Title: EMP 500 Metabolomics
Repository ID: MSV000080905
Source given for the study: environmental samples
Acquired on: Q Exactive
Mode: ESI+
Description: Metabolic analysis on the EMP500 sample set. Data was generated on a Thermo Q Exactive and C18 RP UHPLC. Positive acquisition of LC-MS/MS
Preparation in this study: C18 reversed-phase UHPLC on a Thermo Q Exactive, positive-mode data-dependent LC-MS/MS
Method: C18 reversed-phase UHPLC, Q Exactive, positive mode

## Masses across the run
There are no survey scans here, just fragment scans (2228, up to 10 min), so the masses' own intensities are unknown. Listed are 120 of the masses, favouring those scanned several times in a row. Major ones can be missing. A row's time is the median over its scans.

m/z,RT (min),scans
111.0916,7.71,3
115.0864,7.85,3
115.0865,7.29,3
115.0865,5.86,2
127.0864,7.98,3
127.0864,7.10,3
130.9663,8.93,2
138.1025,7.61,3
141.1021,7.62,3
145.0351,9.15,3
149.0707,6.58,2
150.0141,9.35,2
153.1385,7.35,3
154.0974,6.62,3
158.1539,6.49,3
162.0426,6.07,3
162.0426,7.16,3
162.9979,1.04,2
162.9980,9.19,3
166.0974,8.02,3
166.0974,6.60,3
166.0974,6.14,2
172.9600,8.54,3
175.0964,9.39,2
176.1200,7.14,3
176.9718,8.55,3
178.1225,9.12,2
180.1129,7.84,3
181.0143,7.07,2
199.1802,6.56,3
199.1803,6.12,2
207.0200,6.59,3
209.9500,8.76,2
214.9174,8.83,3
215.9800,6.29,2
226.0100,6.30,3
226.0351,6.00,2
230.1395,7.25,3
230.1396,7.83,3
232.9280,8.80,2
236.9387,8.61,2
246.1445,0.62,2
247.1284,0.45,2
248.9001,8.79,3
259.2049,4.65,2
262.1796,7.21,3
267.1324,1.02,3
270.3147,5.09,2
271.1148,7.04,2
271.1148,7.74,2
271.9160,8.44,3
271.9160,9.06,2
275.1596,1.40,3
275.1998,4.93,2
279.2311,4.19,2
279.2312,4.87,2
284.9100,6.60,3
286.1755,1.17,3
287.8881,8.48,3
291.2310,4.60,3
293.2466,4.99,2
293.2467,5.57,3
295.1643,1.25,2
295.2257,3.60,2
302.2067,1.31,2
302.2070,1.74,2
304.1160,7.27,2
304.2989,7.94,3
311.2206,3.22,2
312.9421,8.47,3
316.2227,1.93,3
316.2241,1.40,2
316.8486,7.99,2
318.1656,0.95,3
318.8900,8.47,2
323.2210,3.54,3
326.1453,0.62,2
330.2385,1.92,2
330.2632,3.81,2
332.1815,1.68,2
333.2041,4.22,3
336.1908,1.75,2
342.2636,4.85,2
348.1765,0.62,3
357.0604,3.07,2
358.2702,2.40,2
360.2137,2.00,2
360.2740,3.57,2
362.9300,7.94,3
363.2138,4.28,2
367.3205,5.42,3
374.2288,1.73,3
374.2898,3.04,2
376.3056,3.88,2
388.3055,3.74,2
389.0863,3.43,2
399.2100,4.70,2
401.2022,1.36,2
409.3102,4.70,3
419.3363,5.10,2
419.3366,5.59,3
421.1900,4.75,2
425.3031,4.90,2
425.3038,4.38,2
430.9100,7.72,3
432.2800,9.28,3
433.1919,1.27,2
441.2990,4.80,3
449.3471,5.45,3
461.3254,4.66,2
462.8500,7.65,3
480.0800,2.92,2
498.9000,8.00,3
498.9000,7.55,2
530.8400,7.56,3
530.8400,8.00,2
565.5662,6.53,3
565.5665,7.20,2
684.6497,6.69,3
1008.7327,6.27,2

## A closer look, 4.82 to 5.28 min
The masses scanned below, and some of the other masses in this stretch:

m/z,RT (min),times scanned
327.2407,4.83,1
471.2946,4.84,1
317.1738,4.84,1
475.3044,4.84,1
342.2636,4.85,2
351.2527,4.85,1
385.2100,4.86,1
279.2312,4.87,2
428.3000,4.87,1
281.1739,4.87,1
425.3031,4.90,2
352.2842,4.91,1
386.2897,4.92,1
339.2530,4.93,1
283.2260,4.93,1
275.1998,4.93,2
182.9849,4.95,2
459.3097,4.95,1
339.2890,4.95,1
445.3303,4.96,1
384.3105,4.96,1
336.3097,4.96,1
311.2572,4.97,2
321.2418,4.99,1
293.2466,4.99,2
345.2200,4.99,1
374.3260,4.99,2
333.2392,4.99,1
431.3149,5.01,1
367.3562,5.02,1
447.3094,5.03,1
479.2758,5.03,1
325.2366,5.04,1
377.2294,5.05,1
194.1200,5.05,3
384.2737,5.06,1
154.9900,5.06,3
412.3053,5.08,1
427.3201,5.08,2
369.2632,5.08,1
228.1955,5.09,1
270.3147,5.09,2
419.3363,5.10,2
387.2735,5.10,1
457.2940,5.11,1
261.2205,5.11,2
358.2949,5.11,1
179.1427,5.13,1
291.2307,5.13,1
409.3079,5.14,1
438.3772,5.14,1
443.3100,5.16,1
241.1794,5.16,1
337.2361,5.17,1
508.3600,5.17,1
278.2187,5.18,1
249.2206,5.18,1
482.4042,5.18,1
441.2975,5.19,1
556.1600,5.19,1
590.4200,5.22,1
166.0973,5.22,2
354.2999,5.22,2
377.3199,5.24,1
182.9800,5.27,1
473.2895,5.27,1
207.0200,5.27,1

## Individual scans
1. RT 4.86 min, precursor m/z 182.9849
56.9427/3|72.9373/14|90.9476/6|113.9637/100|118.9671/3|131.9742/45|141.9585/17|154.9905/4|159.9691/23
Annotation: Reads as inorganic or metal-containing ion.

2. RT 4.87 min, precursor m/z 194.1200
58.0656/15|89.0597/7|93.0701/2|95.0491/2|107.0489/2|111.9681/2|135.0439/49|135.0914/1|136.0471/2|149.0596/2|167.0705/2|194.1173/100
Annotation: C11H16NO2+; most likely C11H15NO2 as [M+H]+. No structure assigned.
Ranked candidates for C11H15NO2 [M+H]+:
- Butyl 4-aminobenzoate, CCCCOC(=O)c1ccc(N)cc1 (0.20)
- pentyl pyridine-4-carboxylate, CCCCCOC(=O)c1ccncc1 (0.04)
- other (0.76)
Peaks:
- 58.0656 = C3H8N+ loss of C8H8O2
- 107.0489 = C7H7O+ loss of C4H9NO
- 135.0439 = C8H7O2+ loss of C3H9N
- 194.1173 = C11H16NO2+ precursor

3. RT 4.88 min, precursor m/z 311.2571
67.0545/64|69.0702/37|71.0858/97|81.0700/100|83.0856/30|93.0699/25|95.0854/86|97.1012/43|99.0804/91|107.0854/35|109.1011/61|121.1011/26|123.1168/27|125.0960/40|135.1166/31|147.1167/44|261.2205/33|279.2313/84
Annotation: Composition C19H35O3+; not identified further. Likely class: Fatty Acyls.
Peaks:
- 67.0545 = C5H7+
- 69.0702 = C5H9+
- 71.0858 = C5H11+
- 81.0700 = C6H9+
- 83.0856 = C6H11+
- 93.0699 = C7H9+
- 95.0854 = C7H11+
- 97.1012 = C7H13+
- 99.0804 = C6H11O+
- 107.0854 = C8H11+
- 109.1011 = C8H13+
- 121.1011 = C9H13+ loss of C10H22O3
- 123.1168 = C9H15+ loss of C10H20O3
- 125.0960 = C8H13O+ loss of C11H22O2
- 135.1166 = C10H15+ loss of C9H20O3
- 147.1167 = C11H15+
- 261.2205 = C18H29O+
- 279.2313 = C18H31O2+ loss of CH4O

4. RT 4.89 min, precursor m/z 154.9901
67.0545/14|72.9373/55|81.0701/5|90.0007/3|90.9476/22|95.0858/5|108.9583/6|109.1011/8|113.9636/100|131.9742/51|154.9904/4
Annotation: Reads as inorganic or metal-containing ion.

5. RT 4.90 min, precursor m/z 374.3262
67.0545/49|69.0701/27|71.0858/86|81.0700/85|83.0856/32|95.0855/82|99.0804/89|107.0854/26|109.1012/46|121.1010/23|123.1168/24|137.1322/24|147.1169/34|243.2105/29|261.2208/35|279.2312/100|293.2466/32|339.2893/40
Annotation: C21H44NO4+; most likely C21H40O4 as [M+NH4]+. No structure assigned.
Peaks:
- 67.0545 = C5H7+
- 69.0701 = C5H9+
- 71.0858 = C5H11+
- 81.0700 = C6H9+
- 83.0856 = C6H11+
- 95.0855 = C7H11+
- 99.0804 = C6H11O+
- 107.0854 = C8H11+
- 109.1012 = C8H13+
- 121.1010 = C9H13+
- 123.1168 = C9H15+
- 137.1322 = C10H17+
- 147.1169 = C11H15+
- 243.2105 = C18H27+
- 261.2208 = C18H29O+
- 279.2312 = C18H31O2+
- 293.2466 = C19H33O2+
- 339.2893 = C21H39O3+ loss of H2O + NH3

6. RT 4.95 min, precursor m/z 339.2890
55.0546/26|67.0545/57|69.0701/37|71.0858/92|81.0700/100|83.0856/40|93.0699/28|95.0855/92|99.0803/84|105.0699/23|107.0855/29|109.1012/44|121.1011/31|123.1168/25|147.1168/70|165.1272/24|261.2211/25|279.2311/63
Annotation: Appears at about the same time as scan 5, and the two masses fit one molecule, C21H40O4, as [M+NH4]+ there and [M+H-H2O]+ here. So this ion is probably C21H39O3+.
Peaks:
- 55.0546 = C4H7+
- 67.0545 = C5H7+
- 69.0701 = C5H9+
- 71.0858 = C5H11+
- 81.0700 = C6H9+
- 83.0856 = C6H11+
- 93.0699 = C7H9+
- 95.0855 = C7H11+
- 99.0803 = C6H11O+
- 105.0699 = C8H9+
- 107.0855 = C8H11+
- 109.1012 = C8H13+
- 121.1011 = C9H13+
- 123.1168 = C9H15+
- 147.1168 = C11H15+
- 165.1272 = C11H17O+ loss of C10H22O2
- 261.2211 = C18H29O+
- 279.2311 = C18H31O2+ loss of C3H8O

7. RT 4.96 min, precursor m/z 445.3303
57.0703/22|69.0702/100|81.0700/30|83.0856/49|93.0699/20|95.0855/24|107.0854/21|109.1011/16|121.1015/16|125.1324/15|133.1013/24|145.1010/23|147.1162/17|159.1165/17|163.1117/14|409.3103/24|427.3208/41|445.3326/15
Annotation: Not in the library, but it fragments like Ergosterol peroxide (CC(C)C(C)C=CC(C)C1CCC2C1(C)CCC1C23C=CC2(CC(O)CCC12C)OO3) offset by +15.9949 = +O. Ion C28H45O4+, neutral C28H44O4. Probably an extra oxygen (hydroxylated or oxidized form); the site is not known. Treat the relationship as a lead only.
Peaks:
- 57.0703 = C4H9+
- 69.0702 = C5H9+
- 81.0700 = C6H9+
- 83.0856 = C6H11+
- 93.0699 = C7H9+
- 95.0855 = C7H11+
- 107.0854 = C8H11+
- 109.1011 = C8H13+
- 121.1015 = C9H13+
- 133.1013 = C10H13+
- 145.1010 = C11H13+
- 147.1162 = C11H15+
- 159.1165 = C12H15+
- 163.1117 = C11H15O+
- 409.3103 = C28H41O2+ loss of 2 H2O
- 427.3208 = C28H43O3+ loss of H2O
- 445.3326 = C28H45O4+ precursor

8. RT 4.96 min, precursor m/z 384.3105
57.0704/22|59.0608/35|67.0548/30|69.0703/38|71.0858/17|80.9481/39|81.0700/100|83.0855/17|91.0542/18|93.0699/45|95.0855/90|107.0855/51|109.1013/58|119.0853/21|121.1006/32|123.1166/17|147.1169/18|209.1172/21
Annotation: Tentative composition C22H42NO4+.
Peaks:
- 57.0704 = C4H9+
- 67.0548 = C5H7+
- 69.0703 = C5H9+
- 71.0858 = C5H11+
- 81.0700 = C6H9+
- 83.0855 = C6H11+
- 91.0542 = C7H7+
- 93.0699 = C7H9+
- 95.0855 = C7H11+
- 107.0855 = C8H11+
- 109.1013 = C8H13+
- 119.0853 = C9H11+
- 121.1006 = C9H13+
- 123.1166 = C9H15+
- 147.1169 = C11H15+
- 209.1172 = C12H17O3+

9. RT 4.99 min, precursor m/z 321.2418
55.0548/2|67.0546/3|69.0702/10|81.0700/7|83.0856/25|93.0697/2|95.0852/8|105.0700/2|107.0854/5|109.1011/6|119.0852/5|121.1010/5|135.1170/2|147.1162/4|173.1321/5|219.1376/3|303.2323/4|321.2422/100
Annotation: C20H33O3+; most likely C20H32O3 as [M+H]+. No structure assigned.
Ranked candidates for C20H32O3 [M+H]+:
- COC(=O)C1CCC2C(C)(CCC=C(C)C)CCCC2(C)C1=O (0.07)
- 6-Oxocativic acid, CC1=CC(=O)C2C(C)(C)CCCC2(C)C1CCC(C)CC(=O)O (0.05)
- other (0.88)
Peaks:
- 55.0548 = C4H7+
- 67.0546 = C5H7+
- 69.0702 = C5H9+
- 81.0700 = C6H9+
- 83.0856 = C6H11+
- 93.0697 = C7H9+
- 95.0852 = C7H11+
- 105.0700 = C8H9+
- 107.0854 = C8H11+
- 109.1011 = C8H13+
- 119.0852 = C9H11+
- 121.1010 = C9H13+
- 135.1170 = C10H15+ loss of C10H18O3
- 147.1162 = C11H15+ loss of C9H18O3
- 173.1321 = C13H17+ loss of C7H16O3
- 219.1376 = C14H19O2+ loss of C6H14O
- 303.2323 = C20H31O2+ loss of H2O
- 321.2422 = C20H33O3+ precursor

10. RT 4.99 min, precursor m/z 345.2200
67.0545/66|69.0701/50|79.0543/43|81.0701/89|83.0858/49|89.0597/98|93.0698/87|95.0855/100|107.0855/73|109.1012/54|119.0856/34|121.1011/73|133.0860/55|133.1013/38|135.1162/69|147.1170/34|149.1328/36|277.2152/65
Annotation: Ion C20H34KO2+; neutral C20H34O2, RDBE 4; structure open.
Peaks:
- 67.0545 = C5H7+
- 69.0701 = C5H9+
- 79.0543 = C6H7+
- 81.0701 = C6H9+
- 83.0858 = C6H11+
- 93.0698 = C7H9+
- 95.0855 = C7H11+
- 107.0855 = C8H11+
- 109.1012 = C8H13+
- 119.0856 = C9H11+
- 121.1011 = C9H13+
- 133.1013 = C10H13+
- 135.1162 = C10H15+
- 147.1170 = C11H15+ loss of C9H19KO2
- 149.1328 = C11H17+ loss of C9H17KO2
- 277.2152 = C18H29O2+ loss of C2H5K

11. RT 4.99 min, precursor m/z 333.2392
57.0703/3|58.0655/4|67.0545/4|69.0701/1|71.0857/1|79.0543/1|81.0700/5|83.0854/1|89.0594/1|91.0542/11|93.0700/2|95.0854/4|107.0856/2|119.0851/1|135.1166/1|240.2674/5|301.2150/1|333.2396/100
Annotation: Composition C19H34NaO3+; not identified further. This ion alone may not settle the call.
Peaks:
- 57.0703 = C4H9+
- 67.0545 = C5H7+
- 69.0701 = C5H9+
- 71.0857 = C5H11+
- 79.0543 = C6H7+
- 81.0700 = C6H9+
- 83.0854 = C6H11+
- 91.0542 = C7H7+
- 93.0700 = C7H9+
- 95.0854 = C7H11+
- 107.0856 = C8H11+
- 119.0851 = C9H11+
- 135.1166 = C10H15+ loss of C9H19NaO3
- 301.2150 = C18H30NaO2+ loss of CH4O
- 333.2396 = C19H34NaO3+ precursor

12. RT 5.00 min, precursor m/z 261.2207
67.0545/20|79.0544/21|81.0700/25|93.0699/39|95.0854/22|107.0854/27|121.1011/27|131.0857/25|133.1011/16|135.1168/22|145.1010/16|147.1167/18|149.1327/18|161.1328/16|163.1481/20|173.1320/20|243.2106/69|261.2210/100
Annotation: Composition C18H29O+; not identified further. Likely class: Fatty Acyls.
Peaks:
- 67.0545 = C5H7+ loss of C13H22O
- 79.0544 = C6H7+ loss of C12H22O
- 81.0700 = C6H9+ loss of C12H20O
- 93.0699 = C7H9+ loss of C11H20O
- 95.0854 = C7H11+ loss of C11H18O
- 107.0854 = C8H11+ loss of C10H18O
- 121.1011 = C9H13+ loss of C9H16O
- 131.0857 = C10H11+ loss of C8H18O
- 133.1011 = C10H13+ loss of C8H16O
- 135.1168 = C10H15+ loss of C8H14O
- 145.1010 = C11H13+ loss of C7H16O
- 147.1167 = C11H15+ loss of C7H14O
- 149.1327 = C11H17+ loss of C7H12O
- 161.1328 = C12H17+ loss of C6H12O
- 163.1481 = C12H19+ loss of C6H10O
- 173.1320 = C13H17+ loss of C5H12O
- 243.2106 = C18H27+ loss of H2O
- 261.2210 = C18H29O+ precursor

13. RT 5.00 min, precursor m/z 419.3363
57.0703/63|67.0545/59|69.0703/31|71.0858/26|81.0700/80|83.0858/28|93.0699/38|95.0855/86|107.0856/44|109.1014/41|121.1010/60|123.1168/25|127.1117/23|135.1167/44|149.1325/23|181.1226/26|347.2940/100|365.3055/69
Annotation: C23H47O6+; most likely C23H46O6 as [M+H]+. No structure assigned.
Ranked candidates for C23H46O6 [M+H]+:
- 9,10,12,13-tetrahydroxytricosanoic acid, CCCCCCCCCCC(O)C(O)CC(O)C(O)CCCCCCCC(=O)O (0.11)
- CCCCCCCC(O)C(O)CCC(O)C(O)CCCCCCCCCC(=O)O (in silico) (0.07)
- other (0.82)
Peaks:
- 57.0703 = C4H9+
- 67.0545 = C5H7+
- 69.0703 = C5H9+
- 71.0858 = C5H11+
- 81.0700 = C6H9+
- 83.0858 = C6H11+
- 93.0699 = C7H9+
- 95.0855 = C7H11+
- 107.0856 = C8H11+
- 109.1014 = C8H13+
- 121.1010 = C9H13+
- 123.1168 = C9H15+
- 127.1117 = C8H15O+
- 135.1167 = C10H15+
- 149.1325 = C11H17+
- 181.1226 = C11H17O2+
- 347.2940 = C23H39O2+
- 365.3055 = C23H41O3+ loss of 3 H2O

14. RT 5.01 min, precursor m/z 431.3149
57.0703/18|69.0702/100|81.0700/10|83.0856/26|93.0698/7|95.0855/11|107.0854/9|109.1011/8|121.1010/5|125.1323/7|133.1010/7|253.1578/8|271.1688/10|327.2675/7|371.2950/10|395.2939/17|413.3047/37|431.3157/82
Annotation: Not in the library, but it fragments like Ergosterol peroxide (CC(C)C(C)C=CC(C)C1CCC2C1(C)CCC1C23C=CC2(CC(O)CCC12C)OO3) offset by +1.9793 = +O -CH2. That gives C27H42O4 ([M+H]+). Treat the relationship as a lead only.
Peaks:
- 57.0703 = C4H9+
- 69.0702 = C5H9+
- 81.0700 = C6H9+
- 83.0856 = C6H11+
- 93.0698 = C7H9+
- 95.0855 = C7H11+
- 107.0854 = C8H11+
- 109.1011 = C8H13+
- 121.1010 = C9H13+
- 133.1010 = C10H13+
- 271.1688 = C18H23O2+ loss of C9H20O2
- 395.2939 = C27H39O2+ loss of 2 H2O
- 413.3047 = C27H41O3+ loss of H2O
- 431.3157 = C27H43O4+ precursor

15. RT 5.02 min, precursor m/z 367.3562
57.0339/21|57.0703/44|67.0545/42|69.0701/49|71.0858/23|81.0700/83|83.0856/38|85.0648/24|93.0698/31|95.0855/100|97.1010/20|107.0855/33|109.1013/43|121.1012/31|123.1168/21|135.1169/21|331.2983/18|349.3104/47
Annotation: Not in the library, but it fragments like FA 18:1 offset by +84.0939 = +C6H12. That gives C24H46O2 ([M+H]+). Reads as C6H12 more (longer chain). Treat the relationship as a lead only.
Peaks:
- 57.0339 = C3H5O+
- 57.0703 = C4H9+
- 67.0545 = C5H7+
- 69.0701 = C5H9+
- 71.0858 = C5H11+
- 81.0700 = C6H9+
- 83.0856 = C6H11+
- 85.0648 = C5H9O+
- 93.0698 = C7H9+
- 95.0855 = C7H11+
- 97.1010 = C7H13+
- 107.0855 = C8H11+
- 109.1013 = C8H13+
- 121.1012 = C9H13+
- 123.1168 = C9H15+
- 135.1169 = C10H15+

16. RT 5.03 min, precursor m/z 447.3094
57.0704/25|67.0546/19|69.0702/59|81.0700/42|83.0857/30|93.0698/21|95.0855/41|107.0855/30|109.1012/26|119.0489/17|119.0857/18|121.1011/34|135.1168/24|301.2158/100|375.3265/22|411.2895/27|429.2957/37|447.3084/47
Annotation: Composition C27H43O5+; not identified further.
Peaks:
- 57.0704 = C4H9+
- 67.0546 = C5H7+
- 69.0702 = C5H9+
- 81.0700 = C6H9+
- 83.0857 = C6H11+
- 93.0698 = C7H9+
- 95.0855 = C7H11+
- 107.0855 = C8H11+
- 109.1012 = C8H13+
- 119.0489 = C8H7O+
- 119.0857 = C9H11+
- 121.1011 = C9H13+
- 135.1168 = C10H15+
- 301.2158 = C20H29O2+ loss of C7H14O3
- 375.3265 = C25H43O2+ loss of C2O3
- 411.2895 = C27H39O3+ loss of 2 H2O
- 447.3084 = C27H43O5+ precursor

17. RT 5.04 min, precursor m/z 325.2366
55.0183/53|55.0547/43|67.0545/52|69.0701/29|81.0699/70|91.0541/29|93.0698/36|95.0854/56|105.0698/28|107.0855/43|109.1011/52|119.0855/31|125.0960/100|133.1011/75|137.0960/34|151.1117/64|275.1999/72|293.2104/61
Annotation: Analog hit: FA 18:2;O3 | [M+H-H2O]+ | delta +14.0157 | +CH2. Ion formula C19H33O4+. The scaffold is a hypothesis.
Peaks:
- 55.0547 = C4H7+
- 67.0545 = C5H7+
- 69.0701 = C5H9+
- 81.0699 = C6H9+
- 91.0541 = C7H7+
- 93.0698 = C7H9+
- 95.0854 = C7H11+
- 105.0698 = C8H9+
- 107.0855 = C8H11+
- 109.1011 = C8H13+
- 119.0855 = C9H11+
- 125.0960 = C8H13O+
- 133.1011 = C10H13+ loss of C9H20O4
- 137.0960 = C9H13O+ loss of C10H20O3
- 151.1117 = C10H15O+ loss of C9H18O3
- 275.1999 = C18H27O2+
- 293.2104 = C18H29O3+ loss of CH4O

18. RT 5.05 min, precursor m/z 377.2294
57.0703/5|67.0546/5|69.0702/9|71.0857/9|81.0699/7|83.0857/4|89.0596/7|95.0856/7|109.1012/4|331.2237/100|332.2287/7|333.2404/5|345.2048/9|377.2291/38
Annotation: Tentative composition C20H34NaO5+.
Peaks:
- 57.0703 = C4H9+
- 67.0546 = C5H7+
- 69.0702 = C5H9+
- 71.0857 = C5H11+
- 81.0699 = C6H9+
- 95.0856 = C7H11+
- 331.2237 = C19H32NaO3+ loss of CH2O2
- 333.2404 = C19H34NaO3+ loss of CO2
- 345.2048 = C19H30NaO4+ loss of CH4O
- 377.2291 = C20H34NaO5+ precursor

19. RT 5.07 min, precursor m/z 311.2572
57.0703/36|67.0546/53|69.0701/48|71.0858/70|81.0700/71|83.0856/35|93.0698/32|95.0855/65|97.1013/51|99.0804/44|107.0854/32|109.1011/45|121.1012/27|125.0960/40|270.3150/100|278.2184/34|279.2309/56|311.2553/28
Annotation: Composition C19H35O3+; not identified further.
Peaks:
- 57.0703 = C4H9+
- 67.0546 = C5H7+
- 69.0701 = C5H9+
- 71.0858 = C5H11+
- 81.0700 = C6H9+
- 83.0856 = C6H11+
- 93.0698 = C7H9+
- 95.0855 = C7H11+
- 97.1013 = C7H13+
- 99.0804 = C6H11O+
- 107.0854 = C8H11+
- 109.1011 = C8H13+
- 121.1012 = C9H13+ loss of C10H22O3
- 125.0960 = C8H13O+ loss of C11H22O2
- 279.2309 = C18H31O2+ loss of CH4O
- 311.2553 = C19H35O3+ precursor

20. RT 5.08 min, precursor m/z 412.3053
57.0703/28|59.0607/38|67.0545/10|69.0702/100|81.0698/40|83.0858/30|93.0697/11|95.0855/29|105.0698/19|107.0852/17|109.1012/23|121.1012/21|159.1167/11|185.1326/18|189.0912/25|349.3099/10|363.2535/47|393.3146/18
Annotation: C23H42NO5+; most likely C23H38O5 as [M+NH4]+. No structure assigned.
Ranked candidates for C23H38O5 [M+NH4]+:
- Gemeprost, CCCCC(C)(C)C(O)C=CC1C(O)CC(=O)C1CCCCC=CC(=O)OC (0.40)
- COC1(OC)CCC2(C)C(CCC3C2CCC2(C)C3CC(=O)C2(O)C(C)O)C1 (0.05)
- other (0.55)
Peaks:
- 57.0703 = C4H9+
- 67.0545 = C5H7+
- 69.0702 = C5H9+
- 81.0698 = C6H9+
- 83.0858 = C6H11+
- 93.0697 = C7H9+
- 95.0855 = C7H11+
- 105.0698 = C8H9+
- 107.0852 = C8H11+
- 109.1012 = C8H13+
- 121.1012 = C9H13+
- 159.1167 = C12H15+
- 185.1326 = C14H17+
- 189.0912 = C12H13O2+
- 363.2535 = C22H35O4+

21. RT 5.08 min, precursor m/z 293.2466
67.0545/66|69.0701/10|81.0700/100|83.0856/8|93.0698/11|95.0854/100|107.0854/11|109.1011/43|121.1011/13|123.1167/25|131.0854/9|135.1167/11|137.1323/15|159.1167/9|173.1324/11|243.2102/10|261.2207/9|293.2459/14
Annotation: Composition C19H33O2+; not identified further. Likely class: Fatty Acyls.
Peaks:
- 67.0545 = C5H7+
- 69.0701 = C5H9+
- 81.0700 = C6H9+
- 83.0856 = C6H11+
- 93.0698 = C7H9+
- 95.0854 = C7H11+ loss of C12H22O2
- 107.0854 = C8H11+ loss of C11H22O2
- 109.1011 = C8H13+ loss of C11H20O2
- 121.1011 = C9H13+ loss of C10H20O2
- 123.1167 = C9H15+ loss of C10H18O2
- 131.0854 = C10H11+
- 135.1167 = C10H15+ loss of C9H18O2
- 137.1323 = C10H17+ loss of C9H16O2
- 159.1167 = C12H15+
- 243.2102 = C18H27+
- 261.2207 = C18H29O+ loss of CH4O
- 293.2459 = C19H33O2+ precursor

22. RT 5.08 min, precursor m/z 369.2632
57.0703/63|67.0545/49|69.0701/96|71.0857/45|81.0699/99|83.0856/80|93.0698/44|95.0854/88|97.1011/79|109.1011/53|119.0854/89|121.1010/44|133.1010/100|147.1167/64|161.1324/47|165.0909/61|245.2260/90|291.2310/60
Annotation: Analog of Rangiformic acid (CCCCCCCCCCCCCCC(C(=O)OC)C(CC(=O)O)C(=O)O); mass difference -18.0106, -H2O. That gives C21H37O5+. Probably water lost: an anhydro form, or an in-source dehydration ion of the same compound; the site is not known.
Peaks:
- 57.0703 = C4H9+
- 67.0545 = C5H7+
- 69.0701 = C5H9+
- 71.0857 = C5H11+
- 81.0699 = C6H9+
- 83.0856 = C6H11+
- 93.0698 = C7H9+
- 95.0854 = C7H11+
- 97.1011 = C7H13+
- 109.1011 = C8H13+
- 119.0854 = C9H11+
- 121.1010 = C9H13+
- 133.1010 = C10H13+
- 147.1167 = C11H15+
- 161.1324 = C12H17+
- 165.0909 = C10H13O2+
- 245.2260 = C18H29+ loss of C3H8O5
- 291.2310 = C19H31O2+ loss of C2H6O3

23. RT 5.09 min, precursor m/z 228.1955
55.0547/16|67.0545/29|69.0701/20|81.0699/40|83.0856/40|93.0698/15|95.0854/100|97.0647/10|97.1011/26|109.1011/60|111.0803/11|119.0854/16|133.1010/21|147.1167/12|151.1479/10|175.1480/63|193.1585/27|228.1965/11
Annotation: Composition C13H26NO2+; not identified further.
Peaks:
- 55.0547 = C4H7+ loss of C9H19NO2
- 67.0545 = C5H7+ loss of C8H19NO2
- 69.0701 = C5H9+ loss of C8H17NO2
- 81.0699 = C6H9+ loss of C7H17NO2
- 83.0856 = C6H11+ loss of C7H15NO2
- 93.0698 = C7H9+
- 95.0854 = C7H11+ loss of C6H15NO2
- 97.0647 = C6H9O+ loss of C7H17NO
- 97.1011 = C7H13+ loss of C6H13NO2
- 109.1011 = C8H13+ loss of C5H13NO2
- 111.0803 = C7H11O+ loss of C6H15NO
- 119.0854 = C9H11+
- 133.1010 = C10H13+
- 147.1167 = C11H15+
- 151.1479 = C11H19+ loss of C2H7NO2
- 175.1480 = C13H19+ loss of 2 H2O + NH3
- 193.1585 = C13H21O+ loss of H2O + NH3
- 228.1965 = C13H26NO2+ precursor

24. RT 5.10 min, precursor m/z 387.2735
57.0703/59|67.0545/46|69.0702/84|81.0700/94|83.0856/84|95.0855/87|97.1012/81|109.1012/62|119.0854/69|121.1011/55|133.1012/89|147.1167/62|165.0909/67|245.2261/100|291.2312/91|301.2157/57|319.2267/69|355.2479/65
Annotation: C21H39O6+; most likely C21H38O6 as [M+H]+. No structure assigned.
Ranked candidates for C21H38O6 [M+H]+:
- Isorangiformic acid, CCCCCCCCCCCCCCC(C(=O)O)C(CC(=O)O)C(=O)OC (0.04)
- 2-(2-methoxy-2-oxoethyl)-3-tetradecylbutanedioic acid, CCCCCCCCCCCCCCC(C(=O)O)C(CC(=O)OC)C(=O)O (0.04)
- Rangiformic acid, CCCCCCCCCCCCCCC(C(=O)OC)C(CC(=O)O)C(=O)O (0.04)
- other (0.88)
Peaks:
- 57.0703 = C4H9+
- 67.0545 = C5H7+
- 69.0702 = C5H9+
- 81.0700 = C6H9+
- 83.0856 = C6H11+
- 95.0855 = C7H11+
- 97.1012 = C7H13+
- 109.1012 = C8H13+
- 119.0854 = C9H11+
- 121.1011 = C9H13+
- 133.1012 = C10H13+
- 147.1167 = C11H15+
- 165.0909 = C10H13O2+
- 245.2261 = C18H29+
- 291.2312 = C19H31O2+
- 301.2157 = C20H29O2+
- 319.2267 = C20H31O3+
- 355.2479 = C20H35O5+ loss of CH4O

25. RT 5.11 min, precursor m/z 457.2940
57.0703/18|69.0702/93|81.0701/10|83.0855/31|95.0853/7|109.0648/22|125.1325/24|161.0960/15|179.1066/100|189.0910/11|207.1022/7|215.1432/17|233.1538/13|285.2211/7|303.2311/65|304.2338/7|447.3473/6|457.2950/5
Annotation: Tentative composition C28H41O5+. This scan alone may not settle the call.
Peaks:
- 57.0703 = C4H9+
- 69.0702 = C5H9+
- 81.0701 = C6H9+
- 83.0855 = C6H11+
- 95.0853 = C7H11+
- 109.0648 = C7H9O+
- 125.1325 = C9H17+
- 161.0960 = C11H13O+
- 179.1066 = C11H15O2+
- 189.0910 = C12H13O2+
- 207.1022 = C12H15O3+
- 215.1432 = C15H19O+
- 233.1538 = C15H21O2+
- 285.2211 = C20H29O+ loss of C8H12O4
- 303.2311 = C20H31O2+ loss of C8H10O3
- 457.2950 = C28H41O5+ precursor

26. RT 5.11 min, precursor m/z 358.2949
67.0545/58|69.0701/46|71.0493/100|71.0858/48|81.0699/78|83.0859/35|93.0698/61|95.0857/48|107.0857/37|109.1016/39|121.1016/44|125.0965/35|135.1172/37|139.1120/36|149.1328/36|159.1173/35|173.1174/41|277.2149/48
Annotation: Composition C20H40NO4+; not identified further.
Peaks:
- 67.0545 = C5H7+
- 69.0701 = C5H9+
- 71.0493 = C4H7O+
- 71.0858 = C5H11+
- 81.0699 = C6H9+
- 83.0859 = C6H11+
- 93.0698 = C7H9+
- 95.0857 = C7H11+
- 107.0857 = C8H11+
- 109.1016 = C8H13+
- 121.1016 = C9H13+
- 125.0965 = C8H13O+
- 135.1172 = C10H15+
- 139.1120 = C9H15O+
- 149.1328 = C11H17+
- 159.1173 = C12H15+
- 173.1174 = C9H17O3+ loss of C11H23NO
- 277.2149 = C18H29O2+

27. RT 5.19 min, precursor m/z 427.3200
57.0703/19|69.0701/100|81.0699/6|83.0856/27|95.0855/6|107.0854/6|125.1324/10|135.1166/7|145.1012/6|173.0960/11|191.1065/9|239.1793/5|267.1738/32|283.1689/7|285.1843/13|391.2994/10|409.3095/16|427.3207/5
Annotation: C28H43O3+; most likely C28H42O3 as [M+H]+. No structure assigned. Likely class: Steroids and steroid derivatives.
Ranked candidates for C28H42O3 [M+H]+:
- 5,8-Epidioxyergosta-6,9(11),22-trien-3-ol, CC(C)C(C)C=CC(C)C1CCC2C34C=CC5(CC(O)CCC5(C)C3=CCC12C)OO4 (0.07)
- CC(C)C(C)C=CC(C)C1CCC2C3C(=O)C4OC45CC(O)CCC5(C)C3=CCC12C (0.06)
- other (0.87)
Peaks:
- 57.0703 = C4H9+
- 69.0701 = C5H9+
- 81.0699 = C6H9+
- 83.0856 = C6H11+
- 95.0855 = C7H11+
- 107.0854 = C8H11+
- 125.1324 = C9H17+
- 135.1166 = C10H15+
- 145.1012 = C11H13+
- 173.0960 = C12H13O+
- 191.1065 = C12H15O2+
- 239.1793 = C18H23+ loss of C10H20O3
- 267.1738 = C19H23O+ loss of C9H20O2
- 283.1689 = C19H23O2+ loss of C9H20O
- 285.1843 = C19H25O2+ loss of C9H18O
- 391.2994 = C28H39O+ loss of 2 H2O
- 409.3095 = C28H41O2+ loss of H2O
- 427.3207 = C28H43O3+ precursor

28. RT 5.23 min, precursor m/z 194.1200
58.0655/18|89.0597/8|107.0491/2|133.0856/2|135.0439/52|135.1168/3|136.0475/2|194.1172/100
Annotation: C11H16NO2+; most likely C11H15NO2 as [M+H]+. No structure assigned.
Peaks:
- 58.0655 = C3H8N+ loss of C8H8O2
- 107.0491 = C7H7O+ loss of C4H9NO
- 135.0439 = C8H7O2+ loss of C3H9N
- 135.1168 = C10H15+ loss of CHNO2
- 194.1172 = C11H16NO2+ precursor

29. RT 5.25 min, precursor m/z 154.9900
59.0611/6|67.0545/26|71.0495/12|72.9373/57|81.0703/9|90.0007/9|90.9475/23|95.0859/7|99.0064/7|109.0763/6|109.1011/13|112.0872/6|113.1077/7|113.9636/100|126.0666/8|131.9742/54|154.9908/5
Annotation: Probably not a sample metabolite as such: iron adduct ion, FeC4H7N2O+.

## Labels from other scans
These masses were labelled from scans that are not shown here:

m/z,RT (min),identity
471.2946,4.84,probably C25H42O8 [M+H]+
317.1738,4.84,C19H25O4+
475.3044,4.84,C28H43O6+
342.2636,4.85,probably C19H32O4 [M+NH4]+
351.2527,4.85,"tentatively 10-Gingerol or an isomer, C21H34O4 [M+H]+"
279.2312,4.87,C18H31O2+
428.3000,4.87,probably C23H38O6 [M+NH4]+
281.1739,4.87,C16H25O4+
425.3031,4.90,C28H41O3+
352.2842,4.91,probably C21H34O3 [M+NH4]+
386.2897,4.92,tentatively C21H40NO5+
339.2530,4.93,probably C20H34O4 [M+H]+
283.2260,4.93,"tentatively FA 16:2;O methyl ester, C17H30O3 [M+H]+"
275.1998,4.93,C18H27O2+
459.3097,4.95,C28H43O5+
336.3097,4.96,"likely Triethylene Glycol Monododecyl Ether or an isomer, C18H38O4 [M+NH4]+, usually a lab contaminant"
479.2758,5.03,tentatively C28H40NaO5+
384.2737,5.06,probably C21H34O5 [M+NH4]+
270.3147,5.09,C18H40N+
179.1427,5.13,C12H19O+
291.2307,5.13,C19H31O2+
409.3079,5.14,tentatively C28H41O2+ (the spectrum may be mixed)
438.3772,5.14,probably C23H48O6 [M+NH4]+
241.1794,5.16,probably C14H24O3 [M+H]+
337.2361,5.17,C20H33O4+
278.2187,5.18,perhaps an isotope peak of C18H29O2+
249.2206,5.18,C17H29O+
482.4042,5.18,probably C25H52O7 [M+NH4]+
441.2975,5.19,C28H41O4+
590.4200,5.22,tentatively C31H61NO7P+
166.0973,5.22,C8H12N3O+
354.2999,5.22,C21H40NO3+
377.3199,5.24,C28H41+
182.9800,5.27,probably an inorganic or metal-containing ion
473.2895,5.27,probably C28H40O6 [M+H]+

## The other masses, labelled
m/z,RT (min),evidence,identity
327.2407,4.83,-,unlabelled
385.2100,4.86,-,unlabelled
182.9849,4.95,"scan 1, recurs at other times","probably an inorganic or metal-containing ion (perhaps background, or a peak's tail)"
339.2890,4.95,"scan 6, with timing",probably [M+H-H2O]+ of the molecule that gives 374.3260 (C21H40O4)
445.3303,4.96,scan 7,C28H45O4+
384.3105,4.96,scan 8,tentatively C22H42NO4+
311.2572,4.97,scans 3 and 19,C19H35O3+
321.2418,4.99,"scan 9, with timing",probably [M+H-H2O]+ of the molecule that gives 339.2530 (C20H34O4)
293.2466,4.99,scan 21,C19H33O2+
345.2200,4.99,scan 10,C20H34KO2+
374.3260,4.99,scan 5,probably C21H40O4 [M+NH4]+
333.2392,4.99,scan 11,probably C19H34NaO3+
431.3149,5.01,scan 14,probably C27H42O4 [M+H]+
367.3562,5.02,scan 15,probably C24H46O2 [M+H]+
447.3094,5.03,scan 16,C27H43O5+
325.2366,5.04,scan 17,C19H33O4+
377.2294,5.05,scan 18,tentatively C20H34NaO5+
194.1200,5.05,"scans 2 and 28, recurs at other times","probably C11H15NO2 [M+H]+ (perhaps background, or a peak's tail)"
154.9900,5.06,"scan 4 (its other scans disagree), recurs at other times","probably an inorganic or metal-containing ion (perhaps background, or a peak's tail)"
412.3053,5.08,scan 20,probably C23H38O5 [M+NH4]+
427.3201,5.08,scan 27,probably C28H42O3 [M+H]+
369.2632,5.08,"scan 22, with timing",probably [M+H-H2O]+ of the molecule that gives 387.2735 (C21H38O6)
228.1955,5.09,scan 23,C13H26NO2+
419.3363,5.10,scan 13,probably C23H46O6 [M+H]+
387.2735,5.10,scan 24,probably C21H38O6 [M+H]+
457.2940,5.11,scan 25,tentatively C28H41O5+
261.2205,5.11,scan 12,C18H29O+
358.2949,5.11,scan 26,C20H40NO4+
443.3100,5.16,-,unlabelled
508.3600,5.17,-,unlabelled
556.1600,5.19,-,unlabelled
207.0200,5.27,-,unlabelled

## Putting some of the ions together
- At 4.93 min, 2 masses probably come from one molecule, C20H34O4: 339.2530 [M+H]+ and 321.2418 [M+H-H2O]+.
- At 4.99 min, 2 masses probably come from one molecule, C21H40O4: 374.3260 [M+NH4]+ and 339.2890 [M+H-H2O]+.
- At 5.10 min, 2 masses probably come from one molecule, C21H38O6: 387.2735 [M+H]+ and 369.2632 [M+H-H2O]+.